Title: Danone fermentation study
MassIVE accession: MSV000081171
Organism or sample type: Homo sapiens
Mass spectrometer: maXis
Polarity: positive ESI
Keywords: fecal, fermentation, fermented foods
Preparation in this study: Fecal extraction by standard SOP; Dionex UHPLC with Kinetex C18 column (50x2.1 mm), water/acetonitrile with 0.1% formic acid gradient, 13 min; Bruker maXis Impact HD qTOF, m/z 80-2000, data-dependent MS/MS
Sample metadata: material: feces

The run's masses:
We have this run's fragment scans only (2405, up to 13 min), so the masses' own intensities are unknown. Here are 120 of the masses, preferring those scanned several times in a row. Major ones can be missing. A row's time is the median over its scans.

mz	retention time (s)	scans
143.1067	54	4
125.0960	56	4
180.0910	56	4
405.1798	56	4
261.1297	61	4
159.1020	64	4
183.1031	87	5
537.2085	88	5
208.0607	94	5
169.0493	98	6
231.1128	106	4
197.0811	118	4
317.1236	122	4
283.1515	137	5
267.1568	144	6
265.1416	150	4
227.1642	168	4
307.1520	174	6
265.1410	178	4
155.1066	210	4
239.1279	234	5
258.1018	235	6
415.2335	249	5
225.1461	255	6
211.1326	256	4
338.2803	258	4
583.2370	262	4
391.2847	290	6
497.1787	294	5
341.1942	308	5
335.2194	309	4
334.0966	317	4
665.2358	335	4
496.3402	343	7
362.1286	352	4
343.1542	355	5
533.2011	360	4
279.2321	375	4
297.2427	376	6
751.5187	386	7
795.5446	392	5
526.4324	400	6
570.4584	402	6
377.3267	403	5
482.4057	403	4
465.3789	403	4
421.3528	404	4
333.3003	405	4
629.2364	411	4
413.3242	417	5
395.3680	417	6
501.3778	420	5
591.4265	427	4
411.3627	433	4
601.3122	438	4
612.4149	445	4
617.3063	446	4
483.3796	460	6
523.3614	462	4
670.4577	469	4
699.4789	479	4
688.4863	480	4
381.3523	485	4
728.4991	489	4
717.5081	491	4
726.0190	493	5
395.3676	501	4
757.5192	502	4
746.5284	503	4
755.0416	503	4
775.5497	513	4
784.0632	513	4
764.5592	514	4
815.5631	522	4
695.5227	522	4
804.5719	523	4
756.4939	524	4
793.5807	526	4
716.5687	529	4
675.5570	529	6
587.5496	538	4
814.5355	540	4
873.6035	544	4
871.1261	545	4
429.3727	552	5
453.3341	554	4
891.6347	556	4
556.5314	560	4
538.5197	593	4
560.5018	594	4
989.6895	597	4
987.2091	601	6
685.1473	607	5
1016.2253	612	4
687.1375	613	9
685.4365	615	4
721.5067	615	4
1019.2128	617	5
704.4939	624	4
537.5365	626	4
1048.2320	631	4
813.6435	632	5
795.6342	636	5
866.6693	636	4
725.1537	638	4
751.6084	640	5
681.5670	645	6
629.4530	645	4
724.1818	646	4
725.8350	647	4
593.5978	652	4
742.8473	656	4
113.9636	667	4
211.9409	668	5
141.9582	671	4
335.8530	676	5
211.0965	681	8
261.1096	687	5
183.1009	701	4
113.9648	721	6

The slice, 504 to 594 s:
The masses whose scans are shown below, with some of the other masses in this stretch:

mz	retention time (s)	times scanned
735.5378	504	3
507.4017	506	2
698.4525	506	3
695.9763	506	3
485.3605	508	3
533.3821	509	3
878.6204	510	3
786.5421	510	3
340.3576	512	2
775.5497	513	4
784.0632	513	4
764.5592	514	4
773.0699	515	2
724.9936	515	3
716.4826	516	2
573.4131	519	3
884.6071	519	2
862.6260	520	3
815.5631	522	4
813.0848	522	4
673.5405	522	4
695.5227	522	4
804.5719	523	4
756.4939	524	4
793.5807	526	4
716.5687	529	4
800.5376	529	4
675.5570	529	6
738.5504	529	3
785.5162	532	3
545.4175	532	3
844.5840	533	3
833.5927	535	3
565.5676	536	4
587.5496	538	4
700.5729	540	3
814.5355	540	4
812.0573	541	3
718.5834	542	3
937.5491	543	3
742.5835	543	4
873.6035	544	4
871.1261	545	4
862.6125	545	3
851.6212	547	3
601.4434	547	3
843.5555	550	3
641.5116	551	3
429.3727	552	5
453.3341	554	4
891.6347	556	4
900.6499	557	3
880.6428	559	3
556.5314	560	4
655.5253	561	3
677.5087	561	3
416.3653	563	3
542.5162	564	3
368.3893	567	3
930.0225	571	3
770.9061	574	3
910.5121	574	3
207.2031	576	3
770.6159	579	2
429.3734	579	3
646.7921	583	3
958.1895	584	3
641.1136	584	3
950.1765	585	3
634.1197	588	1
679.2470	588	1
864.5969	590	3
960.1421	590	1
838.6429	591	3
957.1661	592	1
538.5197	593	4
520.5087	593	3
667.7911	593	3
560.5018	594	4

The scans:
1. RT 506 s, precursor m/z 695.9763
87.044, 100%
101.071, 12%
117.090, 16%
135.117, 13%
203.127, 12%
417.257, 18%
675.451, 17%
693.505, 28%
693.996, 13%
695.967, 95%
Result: Small ions: 135.117 C10H15+, 101.071 C4H9N2O+, 87.044 C4H7O2+. No formula scored well. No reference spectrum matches.

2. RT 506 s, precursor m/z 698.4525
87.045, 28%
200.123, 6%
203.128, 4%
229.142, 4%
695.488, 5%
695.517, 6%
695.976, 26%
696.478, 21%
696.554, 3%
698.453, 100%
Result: Small ions: 87.045 C4H7O2+. No formula scored well. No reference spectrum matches.

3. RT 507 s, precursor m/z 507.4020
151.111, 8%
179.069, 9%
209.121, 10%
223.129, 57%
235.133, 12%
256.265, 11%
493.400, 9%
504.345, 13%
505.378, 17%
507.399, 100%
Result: Ion formula probably C29H56NaO5+. This scan alone may not settle the call.

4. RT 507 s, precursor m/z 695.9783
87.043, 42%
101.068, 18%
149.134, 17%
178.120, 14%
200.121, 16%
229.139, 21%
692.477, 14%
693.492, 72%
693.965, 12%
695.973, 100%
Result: No formula scored well. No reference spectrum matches.

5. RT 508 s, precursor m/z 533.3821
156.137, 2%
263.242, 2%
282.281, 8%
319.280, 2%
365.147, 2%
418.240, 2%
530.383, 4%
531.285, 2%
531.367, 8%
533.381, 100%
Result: No formula scored well. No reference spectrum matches.

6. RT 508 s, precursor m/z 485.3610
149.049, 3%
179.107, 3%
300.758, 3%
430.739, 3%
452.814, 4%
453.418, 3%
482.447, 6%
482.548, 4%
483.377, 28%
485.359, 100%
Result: Ion formula probably C29H50NaO4+. Another ion of the same compound would help confirm this.

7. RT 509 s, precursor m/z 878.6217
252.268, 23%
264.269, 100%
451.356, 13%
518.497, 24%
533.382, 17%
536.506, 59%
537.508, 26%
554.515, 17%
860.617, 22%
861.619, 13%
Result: A weak lead: Hex2Cer 34:1;O3, C46H87NO14, [M+H]+. Confidence 0.85.
Fragment ions: 252.268 C17H34N+; 264.269 C18H34N+; 451.356 C31H47O2+; 536.506 C34H66NO3+; 554.515 C34H68NO4+; 861.619 C46H87NO13+•

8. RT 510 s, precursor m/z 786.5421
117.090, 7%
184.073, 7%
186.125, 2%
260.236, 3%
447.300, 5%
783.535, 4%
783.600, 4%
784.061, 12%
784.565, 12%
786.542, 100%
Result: Ion formula probably C46H77NO7P+. This scan alone may not settle the call.

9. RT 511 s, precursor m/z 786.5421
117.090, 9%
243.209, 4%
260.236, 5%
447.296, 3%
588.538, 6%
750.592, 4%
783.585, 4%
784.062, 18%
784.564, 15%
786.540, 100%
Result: Ion formula probably C46H77NO7P+. This scan alone may not settle the call.

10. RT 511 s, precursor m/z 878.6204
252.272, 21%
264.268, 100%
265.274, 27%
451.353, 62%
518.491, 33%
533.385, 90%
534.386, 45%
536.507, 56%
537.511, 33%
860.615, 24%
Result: A weak lead: Hex2Cer 34:1;O3, C46H87NO14, [M+H]+.

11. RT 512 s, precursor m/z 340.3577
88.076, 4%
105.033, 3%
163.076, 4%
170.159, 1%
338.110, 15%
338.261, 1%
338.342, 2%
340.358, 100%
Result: Ion formula probably C22H46NO+.

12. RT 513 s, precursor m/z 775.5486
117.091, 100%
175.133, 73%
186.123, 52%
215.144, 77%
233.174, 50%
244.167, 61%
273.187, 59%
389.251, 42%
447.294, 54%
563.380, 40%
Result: No formula scored well. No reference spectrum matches.

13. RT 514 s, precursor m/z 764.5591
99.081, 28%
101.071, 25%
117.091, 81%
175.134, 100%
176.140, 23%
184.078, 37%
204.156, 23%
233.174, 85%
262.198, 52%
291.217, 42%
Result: Ion formula probably C44H79NO7P+. This scan alone may not settle the call.

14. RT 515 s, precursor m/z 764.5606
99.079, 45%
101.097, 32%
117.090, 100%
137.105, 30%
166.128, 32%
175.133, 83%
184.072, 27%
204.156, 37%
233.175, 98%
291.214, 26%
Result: Ion formula probably C44H79NO7P+. This scan alone may not settle the call.

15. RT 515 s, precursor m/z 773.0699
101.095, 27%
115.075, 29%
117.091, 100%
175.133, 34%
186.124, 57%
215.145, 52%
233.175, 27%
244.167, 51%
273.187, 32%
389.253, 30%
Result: No formula scored well. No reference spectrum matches.

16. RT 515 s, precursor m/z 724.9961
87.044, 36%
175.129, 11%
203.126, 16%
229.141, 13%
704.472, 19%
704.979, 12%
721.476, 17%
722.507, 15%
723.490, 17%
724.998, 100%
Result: Small ions: 87.044 C4H7O2+. No formula scored well. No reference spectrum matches.

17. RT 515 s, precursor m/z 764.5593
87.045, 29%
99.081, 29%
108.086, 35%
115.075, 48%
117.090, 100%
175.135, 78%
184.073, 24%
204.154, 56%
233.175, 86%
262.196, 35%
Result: A weak lead: PC 36:4, C44H80NO8P, [M+H-H2O]+. This scan alone may not settle the call. Confidence 0.68.
Fragment ions: 87.045 C4H7O2+; 99.081 C6H11O+; 115.075 C6H11O2+; 117.090 C6H13O2+; 175.135 C12H17N+•; 184.073 C5H15NO4P+; 233.175 C12H25O4+

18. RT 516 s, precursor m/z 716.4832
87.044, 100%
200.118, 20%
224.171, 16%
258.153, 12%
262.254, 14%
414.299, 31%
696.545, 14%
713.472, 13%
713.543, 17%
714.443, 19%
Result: Small ions: 87.044 C4H7O2+. No formula scored well. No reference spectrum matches.

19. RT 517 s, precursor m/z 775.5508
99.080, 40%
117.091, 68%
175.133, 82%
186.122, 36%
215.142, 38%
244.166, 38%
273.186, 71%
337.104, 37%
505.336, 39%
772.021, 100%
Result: Small ions: 117.091 C6H13O2+. No formula scored well. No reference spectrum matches.

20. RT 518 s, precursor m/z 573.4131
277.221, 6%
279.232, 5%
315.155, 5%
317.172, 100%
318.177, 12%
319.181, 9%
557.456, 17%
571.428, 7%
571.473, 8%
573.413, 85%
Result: Ion formula probably C33H58NaO6+. Confidence 0.59.
Fragment ions: 279.232 C18H31O2+; 315.155 C17H24NaO4+; 317.172 C17H26NaO4+; 573.413 precursor

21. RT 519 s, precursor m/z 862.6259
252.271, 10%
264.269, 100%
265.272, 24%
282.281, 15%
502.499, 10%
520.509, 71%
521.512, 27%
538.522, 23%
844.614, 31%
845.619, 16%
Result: Hex2Cer 18:1;O2/16:0, C46H87NO13, [M+H]+ (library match). Belongs to dihexosylceramide.
Fragment ions: 264.269 C18H34N+; 502.499 C34H64NO+; 520.509 C34H66NO2+; 538.522 C34H68NO3+; 844.614 C46H86NO12+ (H2O lost); 845.619 C46H87NO12+•

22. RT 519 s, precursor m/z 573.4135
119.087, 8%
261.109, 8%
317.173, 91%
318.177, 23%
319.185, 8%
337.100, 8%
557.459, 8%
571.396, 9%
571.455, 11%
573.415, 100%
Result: Ion formula probably C35H57O6+. This scan alone may not settle the call. Confidence 0.81.
Fragment ions: 317.173 C19H25O4+; 573.415 precursor

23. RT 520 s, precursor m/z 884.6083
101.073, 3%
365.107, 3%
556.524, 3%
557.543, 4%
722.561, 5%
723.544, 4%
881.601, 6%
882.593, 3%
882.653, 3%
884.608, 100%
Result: Elutes with scan 21, and the two masses fit one molecule, C46H87NO13, as [M+H]+ there and [M+Na]+ here. That would make the ion C46H87NNaO13+.

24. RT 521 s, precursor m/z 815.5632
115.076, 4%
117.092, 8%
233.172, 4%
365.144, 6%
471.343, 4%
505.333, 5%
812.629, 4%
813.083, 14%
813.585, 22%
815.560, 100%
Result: Small ions: 117.092 C6H13O2+, 115.076 C6H11O2+. No formula scored well. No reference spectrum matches.

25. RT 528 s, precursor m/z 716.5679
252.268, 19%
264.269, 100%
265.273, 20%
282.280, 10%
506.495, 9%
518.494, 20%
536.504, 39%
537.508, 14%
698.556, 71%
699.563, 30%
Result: C40H78NO9+; most likely C40H77NO9 as [M+H]+. No structure assigned. Confidence 0.98. Likely class: Sphingolipids.
Fragment ions: 252.268 C17H34N+; 264.269 C18H34N+; 282.280 C18H36NO+; 506.495 C33H64NO2+; 518.494 C34H64NO2+ (C6H14O7 lost); 536.504 C34H66NO3+ (C6H12O6 lost); 698.556 C40H76NO8+ (H2O lost)

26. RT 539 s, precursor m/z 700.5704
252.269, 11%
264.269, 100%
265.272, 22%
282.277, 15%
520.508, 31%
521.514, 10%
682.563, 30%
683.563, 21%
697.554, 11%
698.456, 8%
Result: HexCer 18:1;O2/16:0, C40H77NO8, [M+H]+; hexosylceramide by its class-specific fragments. Double-bond positions are not determined.
Fragment ions: 252.269 C17H34N+; 264.269 C18H34N+; 520.508 C34H66NO2+ (C6H12O6 lost); 682.563 C40H76NO7+ (H2O lost)

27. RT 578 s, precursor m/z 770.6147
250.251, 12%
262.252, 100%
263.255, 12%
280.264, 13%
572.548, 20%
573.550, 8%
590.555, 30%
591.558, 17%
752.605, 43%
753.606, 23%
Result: C44H84NO9+; most likely C44H83NO9 as [M+H]+. No structure assigned. Confidence 0.98. Likely class: Sphingolipids.
Fragment ions: 262.252 C18H32N+; 280.264 C18H34NO+; 752.605 C44H82NO8+ (H2O lost)

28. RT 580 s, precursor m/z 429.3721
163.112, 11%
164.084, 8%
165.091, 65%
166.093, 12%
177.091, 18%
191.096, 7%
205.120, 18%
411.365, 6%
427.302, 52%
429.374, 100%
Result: Composition C29H49O2+; not identified further. Confidence 0.98.
Fragment ions: 163.112 C11H15O+; 164.084 C10H12O2+•; 165.091 C10H13O2+; 177.091 C11H13O2+; 429.374 precursor

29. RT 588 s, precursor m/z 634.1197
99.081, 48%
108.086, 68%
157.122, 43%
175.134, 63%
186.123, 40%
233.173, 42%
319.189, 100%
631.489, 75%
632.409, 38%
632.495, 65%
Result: Small ions: 99.081 C6H11O+. No formula scored well. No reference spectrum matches.

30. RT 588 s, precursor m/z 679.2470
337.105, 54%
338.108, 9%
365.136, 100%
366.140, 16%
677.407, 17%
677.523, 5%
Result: Ion formula probably C35H35N8O5S+. This scan alone may not settle the call. Confidence 0.57.
Structure candidates for C35H34N8O5S [M+H]+, most likely first: [C-]#[N+]C(=Cc1cc2c(s1)-c1ccc(N(C)CCOC(=O)NCc3ccc(COc4nc(N)nc5nc[nH]c45)cc3)cc1C2(C)C)C(=O)OC: 11%; COC(=O)C(C#N)=Cc1cc2c(s1)-c1ccc(N(C)CCOC(=O)NCc3ccc(COc4nc(N)nc5nc[nH]c45)cc3)cc1C2(C)C: 6%; something else: 83%

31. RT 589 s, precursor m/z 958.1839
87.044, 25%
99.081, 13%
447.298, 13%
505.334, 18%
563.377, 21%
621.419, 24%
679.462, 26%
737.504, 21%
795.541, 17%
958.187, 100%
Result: Small ions: 99.081 C6H11O+, 87.044 C4H7O2+. No formula scored well. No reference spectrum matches.

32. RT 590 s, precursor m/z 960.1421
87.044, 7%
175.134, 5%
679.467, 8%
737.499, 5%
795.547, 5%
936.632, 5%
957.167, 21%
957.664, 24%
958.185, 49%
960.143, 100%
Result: Small ions: 87.044 C4H7O2+. No formula scored well. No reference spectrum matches.

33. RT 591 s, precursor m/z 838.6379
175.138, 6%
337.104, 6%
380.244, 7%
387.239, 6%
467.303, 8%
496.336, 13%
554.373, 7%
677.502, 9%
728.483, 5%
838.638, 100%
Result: Ion formula probably C46H89NNaO10+. Another ion of the same compound would help confirm this.

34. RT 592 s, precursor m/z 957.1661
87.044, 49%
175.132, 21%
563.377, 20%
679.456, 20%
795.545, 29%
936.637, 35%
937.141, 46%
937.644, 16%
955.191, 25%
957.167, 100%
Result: Small ions: 87.044 C4H7O2+. No formula scored well. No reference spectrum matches.

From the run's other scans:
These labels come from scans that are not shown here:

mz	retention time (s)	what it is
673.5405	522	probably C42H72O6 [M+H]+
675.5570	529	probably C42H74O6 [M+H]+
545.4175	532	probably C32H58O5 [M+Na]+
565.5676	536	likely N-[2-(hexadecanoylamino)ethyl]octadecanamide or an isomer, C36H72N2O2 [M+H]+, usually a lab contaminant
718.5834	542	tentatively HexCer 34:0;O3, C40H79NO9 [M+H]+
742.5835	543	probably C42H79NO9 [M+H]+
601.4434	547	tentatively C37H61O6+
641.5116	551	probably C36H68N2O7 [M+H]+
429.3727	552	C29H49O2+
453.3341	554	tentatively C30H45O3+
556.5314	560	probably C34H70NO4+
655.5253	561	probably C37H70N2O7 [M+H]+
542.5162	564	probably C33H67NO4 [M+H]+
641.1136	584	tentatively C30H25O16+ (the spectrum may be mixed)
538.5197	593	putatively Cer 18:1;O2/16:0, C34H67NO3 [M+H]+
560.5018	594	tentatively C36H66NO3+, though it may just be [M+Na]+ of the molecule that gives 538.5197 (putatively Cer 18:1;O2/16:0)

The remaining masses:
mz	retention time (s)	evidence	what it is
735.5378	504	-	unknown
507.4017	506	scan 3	tentatively C29H56NaO5+
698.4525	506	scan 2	unknown
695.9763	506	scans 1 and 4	unknown
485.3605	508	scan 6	tentatively C29H50NaO4+
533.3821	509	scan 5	unknown
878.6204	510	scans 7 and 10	tentatively Hex2Cer 34:1;O3, C46H87NO14 [M+H]+
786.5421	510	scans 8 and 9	tentatively C46H77NO7P+
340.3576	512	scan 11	tentatively C22H46NO+
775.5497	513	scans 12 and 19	unknown
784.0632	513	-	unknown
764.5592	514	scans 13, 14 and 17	tentatively PC 36:4, C44H80NO8P [M+H-H2O]+
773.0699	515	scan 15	unknown
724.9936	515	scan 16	unknown
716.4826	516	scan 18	unknown
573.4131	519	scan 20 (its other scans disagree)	tentatively C33H58NaO6+
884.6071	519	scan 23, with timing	probably [M+Na]+ of the molecule that gives 862.6260 (putatively Hex2Cer 18:1;O2/16:0)
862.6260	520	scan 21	putatively Hex2Cer 18:1;O2/16:0, C46H87NO13 [M+H]+
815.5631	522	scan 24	unknown
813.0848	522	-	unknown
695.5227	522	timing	probably [M+Na]+ of the molecule that gives 673.5405 (C42H72O6)
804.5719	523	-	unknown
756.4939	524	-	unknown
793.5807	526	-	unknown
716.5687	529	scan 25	probably C40H77NO9 [M+H]+
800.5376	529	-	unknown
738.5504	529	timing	probably [M+Na]+ of the molecule that gives 716.5687 (C40H77NO9)
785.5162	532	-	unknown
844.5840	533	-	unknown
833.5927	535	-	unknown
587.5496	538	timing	probably [M+Na]+ of the molecule that gives 565.5676 (likely N-[2-(hexadecanoylamino)ethyl]octadecanamide or an isomer), usually a lab contaminant
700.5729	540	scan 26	HexCer 18:1;O2/16:0, C40H77NO8 [M+H]+
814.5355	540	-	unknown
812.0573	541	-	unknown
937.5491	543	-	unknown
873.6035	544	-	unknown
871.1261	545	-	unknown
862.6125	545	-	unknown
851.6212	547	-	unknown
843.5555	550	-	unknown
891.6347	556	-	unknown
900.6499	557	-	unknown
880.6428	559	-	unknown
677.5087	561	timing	probably [M+Na]+ of the molecule that gives 655.5253 (C37H70N2O7)
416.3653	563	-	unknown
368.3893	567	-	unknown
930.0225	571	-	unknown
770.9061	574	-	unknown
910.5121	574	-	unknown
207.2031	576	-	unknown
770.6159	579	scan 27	probably C44H83NO9 [M+H]+
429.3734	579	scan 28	C29H49O2+
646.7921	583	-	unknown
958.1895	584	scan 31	unknown
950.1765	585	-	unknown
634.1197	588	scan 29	unknown
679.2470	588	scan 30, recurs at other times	tentatively C35H35N8O5S+ (perhaps background, or a peak's tail)
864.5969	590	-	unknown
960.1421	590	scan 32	unknown
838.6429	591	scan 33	tentatively C46H89NNaO10+
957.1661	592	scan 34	unknown
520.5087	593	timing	probably [M+H-H2O]+ of the molecule that gives 538.5197 (putatively Cer 18:1;O2/16:0)
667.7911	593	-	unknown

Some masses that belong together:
- At 520 s, 2 masses probably come from one molecule, putatively Hex2Cer 18:1;O2/16:0 (C46H87NO13): 862.6260 [M+H]+ and 884.6071 [M+Na]+.
- At 522 s, 2 masses probably come from one molecule, C42H72O6: 673.5405 [M+H]+ and 695.5227 [M+Na]+.
- At 529 s, 2 masses probably come from one molecule, C40H77NO9: 716.5687 [M+H]+ and 738.5504 [M+Na]+.
- At 536 s, 2 masses probably come from one molecule, likely N-[2-(hexadecanoylamino)ethyl]octadecanamide or an isomer (C36H72N2O2), usually a lab contaminant: 565.5676 [M+H]+ and 587.5496 [M+Na]+.
- At 561 s, 2 masses probably come from one molecule, C37H70N2O7: 655.5253 [M+H]+ and 677.5087 [M+Na]+.
- At 593 s, 2 masses probably come from one molecule, putatively Cer 18:1;O2/16:0 (C34H67NO3): 538.5197 [M+H]+ and 520.5087 [M+H-H2O]+.